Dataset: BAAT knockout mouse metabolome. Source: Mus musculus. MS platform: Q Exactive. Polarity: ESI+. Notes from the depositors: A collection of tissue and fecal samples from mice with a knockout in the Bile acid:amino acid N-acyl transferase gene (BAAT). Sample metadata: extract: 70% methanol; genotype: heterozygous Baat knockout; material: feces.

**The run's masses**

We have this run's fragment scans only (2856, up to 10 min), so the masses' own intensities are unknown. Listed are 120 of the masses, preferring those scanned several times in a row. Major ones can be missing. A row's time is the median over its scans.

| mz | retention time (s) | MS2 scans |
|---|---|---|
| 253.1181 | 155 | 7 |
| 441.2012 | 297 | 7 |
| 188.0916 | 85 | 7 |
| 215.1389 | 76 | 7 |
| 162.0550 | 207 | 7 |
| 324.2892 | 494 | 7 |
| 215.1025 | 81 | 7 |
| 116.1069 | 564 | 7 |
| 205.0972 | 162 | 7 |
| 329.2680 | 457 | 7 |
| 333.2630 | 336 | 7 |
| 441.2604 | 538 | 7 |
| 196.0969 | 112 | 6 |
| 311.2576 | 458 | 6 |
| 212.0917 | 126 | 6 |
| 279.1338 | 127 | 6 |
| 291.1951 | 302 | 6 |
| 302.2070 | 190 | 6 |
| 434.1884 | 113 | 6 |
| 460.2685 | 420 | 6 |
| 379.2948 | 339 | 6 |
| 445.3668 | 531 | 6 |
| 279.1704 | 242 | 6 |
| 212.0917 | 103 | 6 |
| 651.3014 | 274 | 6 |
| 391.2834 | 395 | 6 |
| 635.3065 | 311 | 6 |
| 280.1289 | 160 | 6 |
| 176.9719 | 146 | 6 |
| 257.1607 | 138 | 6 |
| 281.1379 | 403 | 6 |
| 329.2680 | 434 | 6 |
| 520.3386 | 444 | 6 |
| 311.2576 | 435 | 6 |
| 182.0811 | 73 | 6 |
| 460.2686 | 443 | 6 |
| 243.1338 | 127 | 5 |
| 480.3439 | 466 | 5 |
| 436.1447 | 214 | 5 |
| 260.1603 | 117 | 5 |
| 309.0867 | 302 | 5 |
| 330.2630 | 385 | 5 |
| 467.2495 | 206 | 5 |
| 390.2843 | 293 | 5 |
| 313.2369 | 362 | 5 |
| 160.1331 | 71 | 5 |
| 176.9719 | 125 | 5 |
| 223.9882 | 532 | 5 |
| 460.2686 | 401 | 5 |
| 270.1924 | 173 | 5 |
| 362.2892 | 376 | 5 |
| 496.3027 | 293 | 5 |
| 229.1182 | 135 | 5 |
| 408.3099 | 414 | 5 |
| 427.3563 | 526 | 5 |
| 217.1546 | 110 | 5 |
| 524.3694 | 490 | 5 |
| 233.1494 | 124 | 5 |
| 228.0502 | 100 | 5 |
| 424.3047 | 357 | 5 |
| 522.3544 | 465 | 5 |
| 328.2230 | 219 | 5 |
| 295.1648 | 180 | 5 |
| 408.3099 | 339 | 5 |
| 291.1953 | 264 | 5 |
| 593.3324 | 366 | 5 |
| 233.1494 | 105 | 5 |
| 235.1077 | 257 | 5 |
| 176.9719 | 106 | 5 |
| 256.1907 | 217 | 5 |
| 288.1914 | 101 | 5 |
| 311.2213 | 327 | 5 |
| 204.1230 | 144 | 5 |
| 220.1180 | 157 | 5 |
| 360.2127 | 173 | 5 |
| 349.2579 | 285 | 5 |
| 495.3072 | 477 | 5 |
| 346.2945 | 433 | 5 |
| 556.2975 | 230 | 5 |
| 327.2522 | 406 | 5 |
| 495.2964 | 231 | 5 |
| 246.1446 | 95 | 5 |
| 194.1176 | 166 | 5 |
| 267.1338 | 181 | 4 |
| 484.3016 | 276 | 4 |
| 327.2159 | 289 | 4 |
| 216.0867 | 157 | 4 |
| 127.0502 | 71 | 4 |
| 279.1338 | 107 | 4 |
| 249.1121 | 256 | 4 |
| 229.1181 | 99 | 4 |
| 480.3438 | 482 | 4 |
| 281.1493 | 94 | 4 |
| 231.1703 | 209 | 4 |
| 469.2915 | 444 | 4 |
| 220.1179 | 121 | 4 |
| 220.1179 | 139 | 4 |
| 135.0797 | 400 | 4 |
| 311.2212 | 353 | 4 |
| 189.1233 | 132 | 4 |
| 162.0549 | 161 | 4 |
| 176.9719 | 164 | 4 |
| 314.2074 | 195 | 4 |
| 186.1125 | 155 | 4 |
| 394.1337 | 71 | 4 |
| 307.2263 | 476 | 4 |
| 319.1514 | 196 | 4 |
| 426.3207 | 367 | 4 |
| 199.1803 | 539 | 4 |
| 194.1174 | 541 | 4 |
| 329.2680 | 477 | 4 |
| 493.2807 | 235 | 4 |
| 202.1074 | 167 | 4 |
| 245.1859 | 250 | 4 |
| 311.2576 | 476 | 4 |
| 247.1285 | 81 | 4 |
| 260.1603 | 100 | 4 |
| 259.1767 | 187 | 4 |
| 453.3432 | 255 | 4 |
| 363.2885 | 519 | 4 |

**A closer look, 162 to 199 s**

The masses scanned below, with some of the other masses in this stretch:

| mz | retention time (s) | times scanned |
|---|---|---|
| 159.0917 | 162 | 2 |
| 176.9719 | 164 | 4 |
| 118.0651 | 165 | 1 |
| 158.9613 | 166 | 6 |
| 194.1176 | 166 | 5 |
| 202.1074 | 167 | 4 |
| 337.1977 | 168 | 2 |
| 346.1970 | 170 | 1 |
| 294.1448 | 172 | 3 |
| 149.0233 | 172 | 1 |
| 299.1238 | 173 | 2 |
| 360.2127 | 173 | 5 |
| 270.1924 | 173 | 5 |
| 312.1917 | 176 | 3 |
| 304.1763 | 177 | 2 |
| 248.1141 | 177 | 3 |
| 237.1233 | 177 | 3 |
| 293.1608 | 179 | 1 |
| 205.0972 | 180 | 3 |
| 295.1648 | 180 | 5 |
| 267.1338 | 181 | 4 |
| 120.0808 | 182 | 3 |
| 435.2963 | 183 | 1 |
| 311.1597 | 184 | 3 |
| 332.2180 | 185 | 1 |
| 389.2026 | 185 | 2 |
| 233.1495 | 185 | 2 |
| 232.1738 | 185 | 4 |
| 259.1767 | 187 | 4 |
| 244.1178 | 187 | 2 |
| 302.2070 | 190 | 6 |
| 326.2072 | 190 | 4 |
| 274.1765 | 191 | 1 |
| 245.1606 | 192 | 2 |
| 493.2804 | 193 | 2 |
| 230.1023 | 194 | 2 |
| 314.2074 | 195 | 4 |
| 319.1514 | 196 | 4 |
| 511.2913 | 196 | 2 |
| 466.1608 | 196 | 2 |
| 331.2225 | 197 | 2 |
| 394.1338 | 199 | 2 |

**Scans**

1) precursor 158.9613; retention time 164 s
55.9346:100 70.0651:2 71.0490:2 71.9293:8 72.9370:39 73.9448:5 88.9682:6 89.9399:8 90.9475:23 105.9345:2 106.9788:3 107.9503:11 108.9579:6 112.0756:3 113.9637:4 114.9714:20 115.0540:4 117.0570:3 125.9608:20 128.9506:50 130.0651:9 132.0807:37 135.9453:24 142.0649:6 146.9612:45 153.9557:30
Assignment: Reads as salt cluster ion. Confidence 0.80.

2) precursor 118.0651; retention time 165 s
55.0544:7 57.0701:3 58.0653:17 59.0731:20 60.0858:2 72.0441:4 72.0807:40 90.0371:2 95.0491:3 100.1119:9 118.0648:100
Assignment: The ion is C8H8N+.

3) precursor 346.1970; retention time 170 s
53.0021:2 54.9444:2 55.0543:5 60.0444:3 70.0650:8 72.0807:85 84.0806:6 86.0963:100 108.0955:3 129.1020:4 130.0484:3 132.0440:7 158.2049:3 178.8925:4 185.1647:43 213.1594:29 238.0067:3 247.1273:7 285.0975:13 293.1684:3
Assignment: Ion C15H28N3O6+, likely [M+H]+ of C15H27N3O6; structure open. A better scan would help confirm this. Confidence 0.88.
Ranked candidates for C15H27N3O6 [M+H]+: Val-Leu-Asp, CC(C)CC(NC(=O)C(N)C(C)C)C(=O)NC(CC(=O)O)C(=O)O: 9%; Val-Ile-Asp, CCC(C)C(NC(=O)C(N)C(C)C)C(=O)NC(CC(=O)O)C(=O)O: 4%; Leu-Val-Asp, CC(C)CC(N)C(=O)NC(C(=O)NC(CC(=O)O)C(=O)O)C(C)C: 3%; not listed: 84%

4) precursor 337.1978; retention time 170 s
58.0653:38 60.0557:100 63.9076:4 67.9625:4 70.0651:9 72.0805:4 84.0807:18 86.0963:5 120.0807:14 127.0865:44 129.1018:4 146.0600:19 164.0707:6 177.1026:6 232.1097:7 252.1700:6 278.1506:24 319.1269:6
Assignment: By mass alone: 127.0865 C6H11N2O+, 120.0807 C8H10N+, 84.0807 C5H10N+, 70.0651 C4H8N+, 58.0653 C3H8N+. Often a marker: 84.0807 (lysine or pipecolate immonium); isomers are possible. Tentative formulas, best first: C15H25N6O3+, score 0.27. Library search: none.

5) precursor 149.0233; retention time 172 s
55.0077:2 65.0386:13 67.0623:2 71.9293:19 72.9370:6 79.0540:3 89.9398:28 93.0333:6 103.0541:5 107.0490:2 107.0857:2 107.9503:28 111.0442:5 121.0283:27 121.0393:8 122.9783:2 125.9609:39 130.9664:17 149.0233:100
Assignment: Precursor loses CO to 121.0283. The ion is C8H5O3+. Possibly formed in the source.

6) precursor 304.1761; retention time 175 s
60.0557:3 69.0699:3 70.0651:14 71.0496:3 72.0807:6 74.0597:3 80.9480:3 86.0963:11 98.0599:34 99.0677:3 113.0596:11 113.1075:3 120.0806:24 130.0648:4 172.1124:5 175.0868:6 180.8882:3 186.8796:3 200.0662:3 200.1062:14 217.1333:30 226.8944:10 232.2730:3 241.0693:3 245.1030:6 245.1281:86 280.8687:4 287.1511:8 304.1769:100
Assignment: Fragment formulas: 245.1281 C14H17N2O2+, 98.0599 C5H8NO+. Likely N=C(N)NCCCC1NC(=O)C(Cc2ccccc2)NC1=O or a close isomer (C15H21N5O2, [M+H]+). Confidence 0.78. Class: Carboxylic acids and derivatives.

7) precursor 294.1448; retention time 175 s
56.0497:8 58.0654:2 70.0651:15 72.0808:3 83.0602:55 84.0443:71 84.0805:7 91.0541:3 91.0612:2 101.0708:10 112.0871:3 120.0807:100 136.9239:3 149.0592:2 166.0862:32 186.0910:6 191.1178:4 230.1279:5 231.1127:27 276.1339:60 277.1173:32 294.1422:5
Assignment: Precursor loses NH3 to 277.1173, H2O to 276.1339. Tentatively Gln-Phe, NC(=O)CCC(N)C(=O)NC(Cc1ccccc1)C(=O)O or a related isomer (C14H19N3O4, [M+H]+). Confidence 0.70. Class: Carboxylic acids and derivatives.

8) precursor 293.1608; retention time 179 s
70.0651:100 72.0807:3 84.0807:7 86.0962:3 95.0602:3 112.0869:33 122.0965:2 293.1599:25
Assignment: Best ion formula, uncertain: C14H21N4O3+. Confidence 0.58.

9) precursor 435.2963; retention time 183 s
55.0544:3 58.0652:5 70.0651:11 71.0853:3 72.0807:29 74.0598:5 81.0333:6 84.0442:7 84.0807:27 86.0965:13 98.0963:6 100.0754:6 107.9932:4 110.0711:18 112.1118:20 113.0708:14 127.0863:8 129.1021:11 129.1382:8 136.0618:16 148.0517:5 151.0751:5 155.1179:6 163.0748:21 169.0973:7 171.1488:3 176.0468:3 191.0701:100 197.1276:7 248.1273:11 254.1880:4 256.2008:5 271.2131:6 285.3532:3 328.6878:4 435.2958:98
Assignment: By mass alone: 112.1118 C7H14N+, 110.0711 C5H8N3+, 84.0807 C5H10N+, 72.0807 C4H10N+. Often a marker: 110.0711 (histidine immonium), 84.0807 (lysine or pipecolate immonium); isomers are possible. Tentative formulas, best first: C23H39N4O4+, score 0.54. Top candidate: [M+H]+ of C23H38N4O4. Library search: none.

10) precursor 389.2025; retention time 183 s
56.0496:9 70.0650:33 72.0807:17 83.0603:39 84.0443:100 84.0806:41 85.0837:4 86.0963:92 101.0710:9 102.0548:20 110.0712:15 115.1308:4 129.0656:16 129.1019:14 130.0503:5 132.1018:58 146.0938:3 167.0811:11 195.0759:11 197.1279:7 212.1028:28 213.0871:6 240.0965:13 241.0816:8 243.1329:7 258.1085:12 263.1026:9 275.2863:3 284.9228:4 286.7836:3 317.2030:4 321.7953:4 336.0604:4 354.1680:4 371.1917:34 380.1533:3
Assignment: Precursor loses H2O to 371.1917. Tentatively Gln-Glu-Leu, CC(C)CC(NC(=O)C(CCC(=O)O)NC(=O)C(N)CCC(N)=O)C(=O)O or a related isomer (C16H28N4O7, [M+H]+). Confidence 0.50. Class: Carboxylic acids and derivatives.
Ranked candidates for C16H28N4O7 [M+H]+: Gln-Glu-Leu, CC(C)CC(NC(=O)C(CCC(=O)O)NC(=O)C(N)CCC(N)=O)C(=O)O: 34%; Gln-Glu-Ile, CCC(C)C(NC(=O)C(CCC(=O)O)NC(=O)C(N)CCC(N)=O)C(=O)O: 9%; Glu-Gln-Leu, CC(C)CC(NC(=O)C(CCC(N)=O)NC(=O)C(N)CCC(=O)O)C(=O)O: 8%; not listed: 49%

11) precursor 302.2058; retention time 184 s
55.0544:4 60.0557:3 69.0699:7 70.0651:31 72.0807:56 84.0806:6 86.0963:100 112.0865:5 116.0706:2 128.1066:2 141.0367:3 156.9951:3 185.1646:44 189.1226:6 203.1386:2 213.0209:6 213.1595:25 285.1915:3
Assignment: Tentatively Ile-Val-Ala, CCC(C)C(N)C(=O)NC(C(=O)NC(C)C(=O)O)C(C)C or a related isomer (C14H27N3O4, [M+H]+). Confidence 0.51. Class: Polypeptides.
Ranked candidates for C14H27N3O4 [M+H]+: Ile-Val-Ala, CCC(C)C(N)C(=O)NC(C(=O)NC(C)C(=O)O)C(C)C: 24%; Val-Ile-Ala, CCC(C)C(NC(=O)C(N)C(C)C)C(=O)NC(C)C(=O)O: 4%; Leu-Val-Ala, CC(C)CC(N)C(=O)NC(C(=O)NC(C)C(=O)O)C(C)C: 3%; not listed: 69%

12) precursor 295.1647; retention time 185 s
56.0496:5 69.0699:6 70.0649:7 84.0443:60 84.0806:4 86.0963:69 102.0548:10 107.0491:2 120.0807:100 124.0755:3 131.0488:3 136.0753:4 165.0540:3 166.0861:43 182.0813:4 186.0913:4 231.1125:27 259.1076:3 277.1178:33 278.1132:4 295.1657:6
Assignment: Fragment formulas: 231.1125 C13H15N2O2+, 166.0861 C9H12NO2+, 120.0807 C8H10N+, 102.0548 C4H8NO2+, 86.0963 C5H12N+, 84.0443 C4H6NO+. Ion C15H23N2O4+, likely [M+H]+ of C15H22N2O4; structure open. Confidence 0.95. Class: Carboxylic acids and derivatives.
Ranked candidates for C15H22N2O4 [M+H]+: H-Leu-Tyr-OH, CC(C)CC(N)C(=O)NC(Cc1ccc(O)cc1)C(=O)O: 19%; Ile-Tyr, CCC(C)C(N)C(=O)NC(Cc1ccc(O)cc1)C(=O)O: 6%; not listed: 75%

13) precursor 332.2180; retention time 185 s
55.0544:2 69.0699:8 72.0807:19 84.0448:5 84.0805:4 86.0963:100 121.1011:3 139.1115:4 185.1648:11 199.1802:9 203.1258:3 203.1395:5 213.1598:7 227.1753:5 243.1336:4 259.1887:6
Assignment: Ion C15H30N3O5+, likely [M+H]+ of C15H29N3O5; structure open. Confidence 0.97. Class: Polypeptides.
Ranked candidates for C15H29N3O5 [M+H]+: Ile-Ile-Ser, CCC(C)C(N)C(=O)NC(C(=O)NC(CO)C(=O)O)C(C)CC: 9%; Ile-Leu-Ser, CCC(C)C(N)C(=O)NC(CC(C)C)C(=O)NC(CO)C(=O)O: 8%; Leu-Ile-Ser, CCC(C)C(NC(=O)C(N)CC(C)C)C(=O)NC(CO)C(=O)O: 7%; Leu-Leu-Ser, CC(C)CC(N)C(=O)NC(CC(C)C)C(=O)NC(CO)C(=O)O: 5%; not listed: 71%

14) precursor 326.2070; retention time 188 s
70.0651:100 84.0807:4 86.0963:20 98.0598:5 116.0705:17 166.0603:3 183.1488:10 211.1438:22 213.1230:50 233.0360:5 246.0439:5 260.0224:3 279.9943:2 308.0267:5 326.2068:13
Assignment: Fragments: 213.1230 C10H17N2O3+, 211.1438 C11H19N2O2+, 183.1488 C10H19N2O+, 116.0705 C5H10NO2+, 86.0963 C5H12N+, 70.0651 C4H8N+. Tentatively Ile-Pro-Pro, CCC(C)C(N)C(=O)N1CCCC1C(=O)N1CCCC1C(=O)O or a related isomer (C16H27N3O4, [M+H]+). Confidence 0.56. Class: Polypeptides.

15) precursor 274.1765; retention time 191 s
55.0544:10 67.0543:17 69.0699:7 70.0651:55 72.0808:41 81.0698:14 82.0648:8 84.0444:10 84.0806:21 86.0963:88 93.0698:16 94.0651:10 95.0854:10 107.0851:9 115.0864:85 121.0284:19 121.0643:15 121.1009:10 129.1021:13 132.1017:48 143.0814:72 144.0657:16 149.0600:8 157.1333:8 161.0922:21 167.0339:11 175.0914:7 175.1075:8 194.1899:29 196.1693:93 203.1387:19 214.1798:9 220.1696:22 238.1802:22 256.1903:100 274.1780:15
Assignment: Assigned product ions: 143.0814 C6H11N2O2+, 115.0864 C5H11N2O+, 86.0963 C5H12N+, 70.0651 C4H8N+. Ion C12H24N3O4+, likely [M+H]+ of C12H23N3O4; structure open. Confidence 0.90.

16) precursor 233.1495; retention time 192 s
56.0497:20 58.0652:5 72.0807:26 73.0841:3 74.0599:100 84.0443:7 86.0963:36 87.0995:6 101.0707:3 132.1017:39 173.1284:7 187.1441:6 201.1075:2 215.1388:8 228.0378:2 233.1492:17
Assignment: Ion C10H21N2O4+, likely [M+H]+ of C10H20N2O4; structure open. Confidence 0.97. Class: Carboxylic acids and derivatives.

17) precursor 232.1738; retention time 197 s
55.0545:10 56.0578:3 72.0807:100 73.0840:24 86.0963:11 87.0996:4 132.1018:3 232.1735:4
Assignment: Ion C11H23N2O3+, likely [M+H]+ of C11H22N2O3; structure open. Confidence 0.92. Class: Carboxylic acids and derivatives. The selected precursor is its M+1 isotope peak.

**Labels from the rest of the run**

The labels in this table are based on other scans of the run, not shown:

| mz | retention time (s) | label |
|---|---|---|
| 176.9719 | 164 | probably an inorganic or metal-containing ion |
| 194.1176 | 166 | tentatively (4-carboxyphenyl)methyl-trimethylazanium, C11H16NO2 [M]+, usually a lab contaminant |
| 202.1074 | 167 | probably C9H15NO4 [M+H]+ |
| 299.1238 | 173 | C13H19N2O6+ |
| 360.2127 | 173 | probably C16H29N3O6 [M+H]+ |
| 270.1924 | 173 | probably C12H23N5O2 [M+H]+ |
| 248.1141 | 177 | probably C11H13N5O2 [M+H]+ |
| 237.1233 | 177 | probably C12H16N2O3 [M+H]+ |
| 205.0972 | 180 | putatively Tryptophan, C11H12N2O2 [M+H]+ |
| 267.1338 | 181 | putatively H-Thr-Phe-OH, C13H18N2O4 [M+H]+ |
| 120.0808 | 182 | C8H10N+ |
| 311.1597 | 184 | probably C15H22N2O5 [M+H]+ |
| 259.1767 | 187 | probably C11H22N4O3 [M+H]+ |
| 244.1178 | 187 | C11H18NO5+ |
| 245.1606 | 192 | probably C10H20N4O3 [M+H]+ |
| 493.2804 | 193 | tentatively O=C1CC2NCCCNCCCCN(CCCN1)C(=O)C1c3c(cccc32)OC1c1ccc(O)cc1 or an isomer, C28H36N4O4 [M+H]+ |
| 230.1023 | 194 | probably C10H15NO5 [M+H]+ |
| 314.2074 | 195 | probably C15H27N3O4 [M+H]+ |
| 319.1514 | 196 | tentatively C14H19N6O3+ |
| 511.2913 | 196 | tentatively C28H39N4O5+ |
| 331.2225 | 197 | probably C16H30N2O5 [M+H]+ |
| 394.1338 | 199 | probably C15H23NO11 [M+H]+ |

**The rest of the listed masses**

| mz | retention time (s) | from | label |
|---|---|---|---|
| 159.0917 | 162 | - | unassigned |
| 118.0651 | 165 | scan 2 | probably C8H8N+ |
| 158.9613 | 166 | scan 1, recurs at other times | probably a salt cluster ion (perhaps background, or a peak's tail) |
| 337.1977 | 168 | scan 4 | unassigned |
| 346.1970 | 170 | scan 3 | probably C15H27N3O6 [M+H]+ |
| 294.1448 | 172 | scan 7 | tentatively Gln-Phe or an isomer, C14H19N3O4 [M+H]+ |
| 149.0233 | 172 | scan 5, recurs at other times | probably C8H5O3+ (perhaps background, or a peak's tail) |
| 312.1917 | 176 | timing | probably [M+NH4]+ of the molecule that gives 295.1648 (C15H22N2O4) |
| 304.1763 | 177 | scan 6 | likely N=C(N)NCCCC1NC(=O)C(Cc2ccccc2)NC1=O or an isomer, C15H21N5O2 [M+H]+ |
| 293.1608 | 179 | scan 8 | tentatively C14H21N4O3+ |
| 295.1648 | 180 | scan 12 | probably C15H22N2O4 [M+H]+ |
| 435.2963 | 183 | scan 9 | unassigned |
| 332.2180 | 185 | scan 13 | probably C15H29N3O5 [M+H]+ |
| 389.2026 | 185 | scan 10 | tentatively Gln-Glu-Leu or an isomer, C16H28N4O7 [M+H]+ |
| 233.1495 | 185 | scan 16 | probably C10H20N2O4 [M+H]+ |
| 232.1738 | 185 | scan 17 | perhaps an isotope peak of C11H23N2O3+ |
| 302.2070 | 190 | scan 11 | tentatively Ile-Val-Ala or an isomer, C14H27N3O4 [M+H]+ |
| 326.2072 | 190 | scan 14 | tentatively Ile-Pro-Pro or an isomer, C16H27N3O4 [M+H]+ |
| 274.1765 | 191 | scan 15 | probably C12H23N3O4 [M+H]+ |
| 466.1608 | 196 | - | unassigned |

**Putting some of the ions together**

- At 180 s, 2 masses probably come from one molecule, C15H22N2O4: 295.1648 [M+H]+ and 312.1917 [M+NH4]+.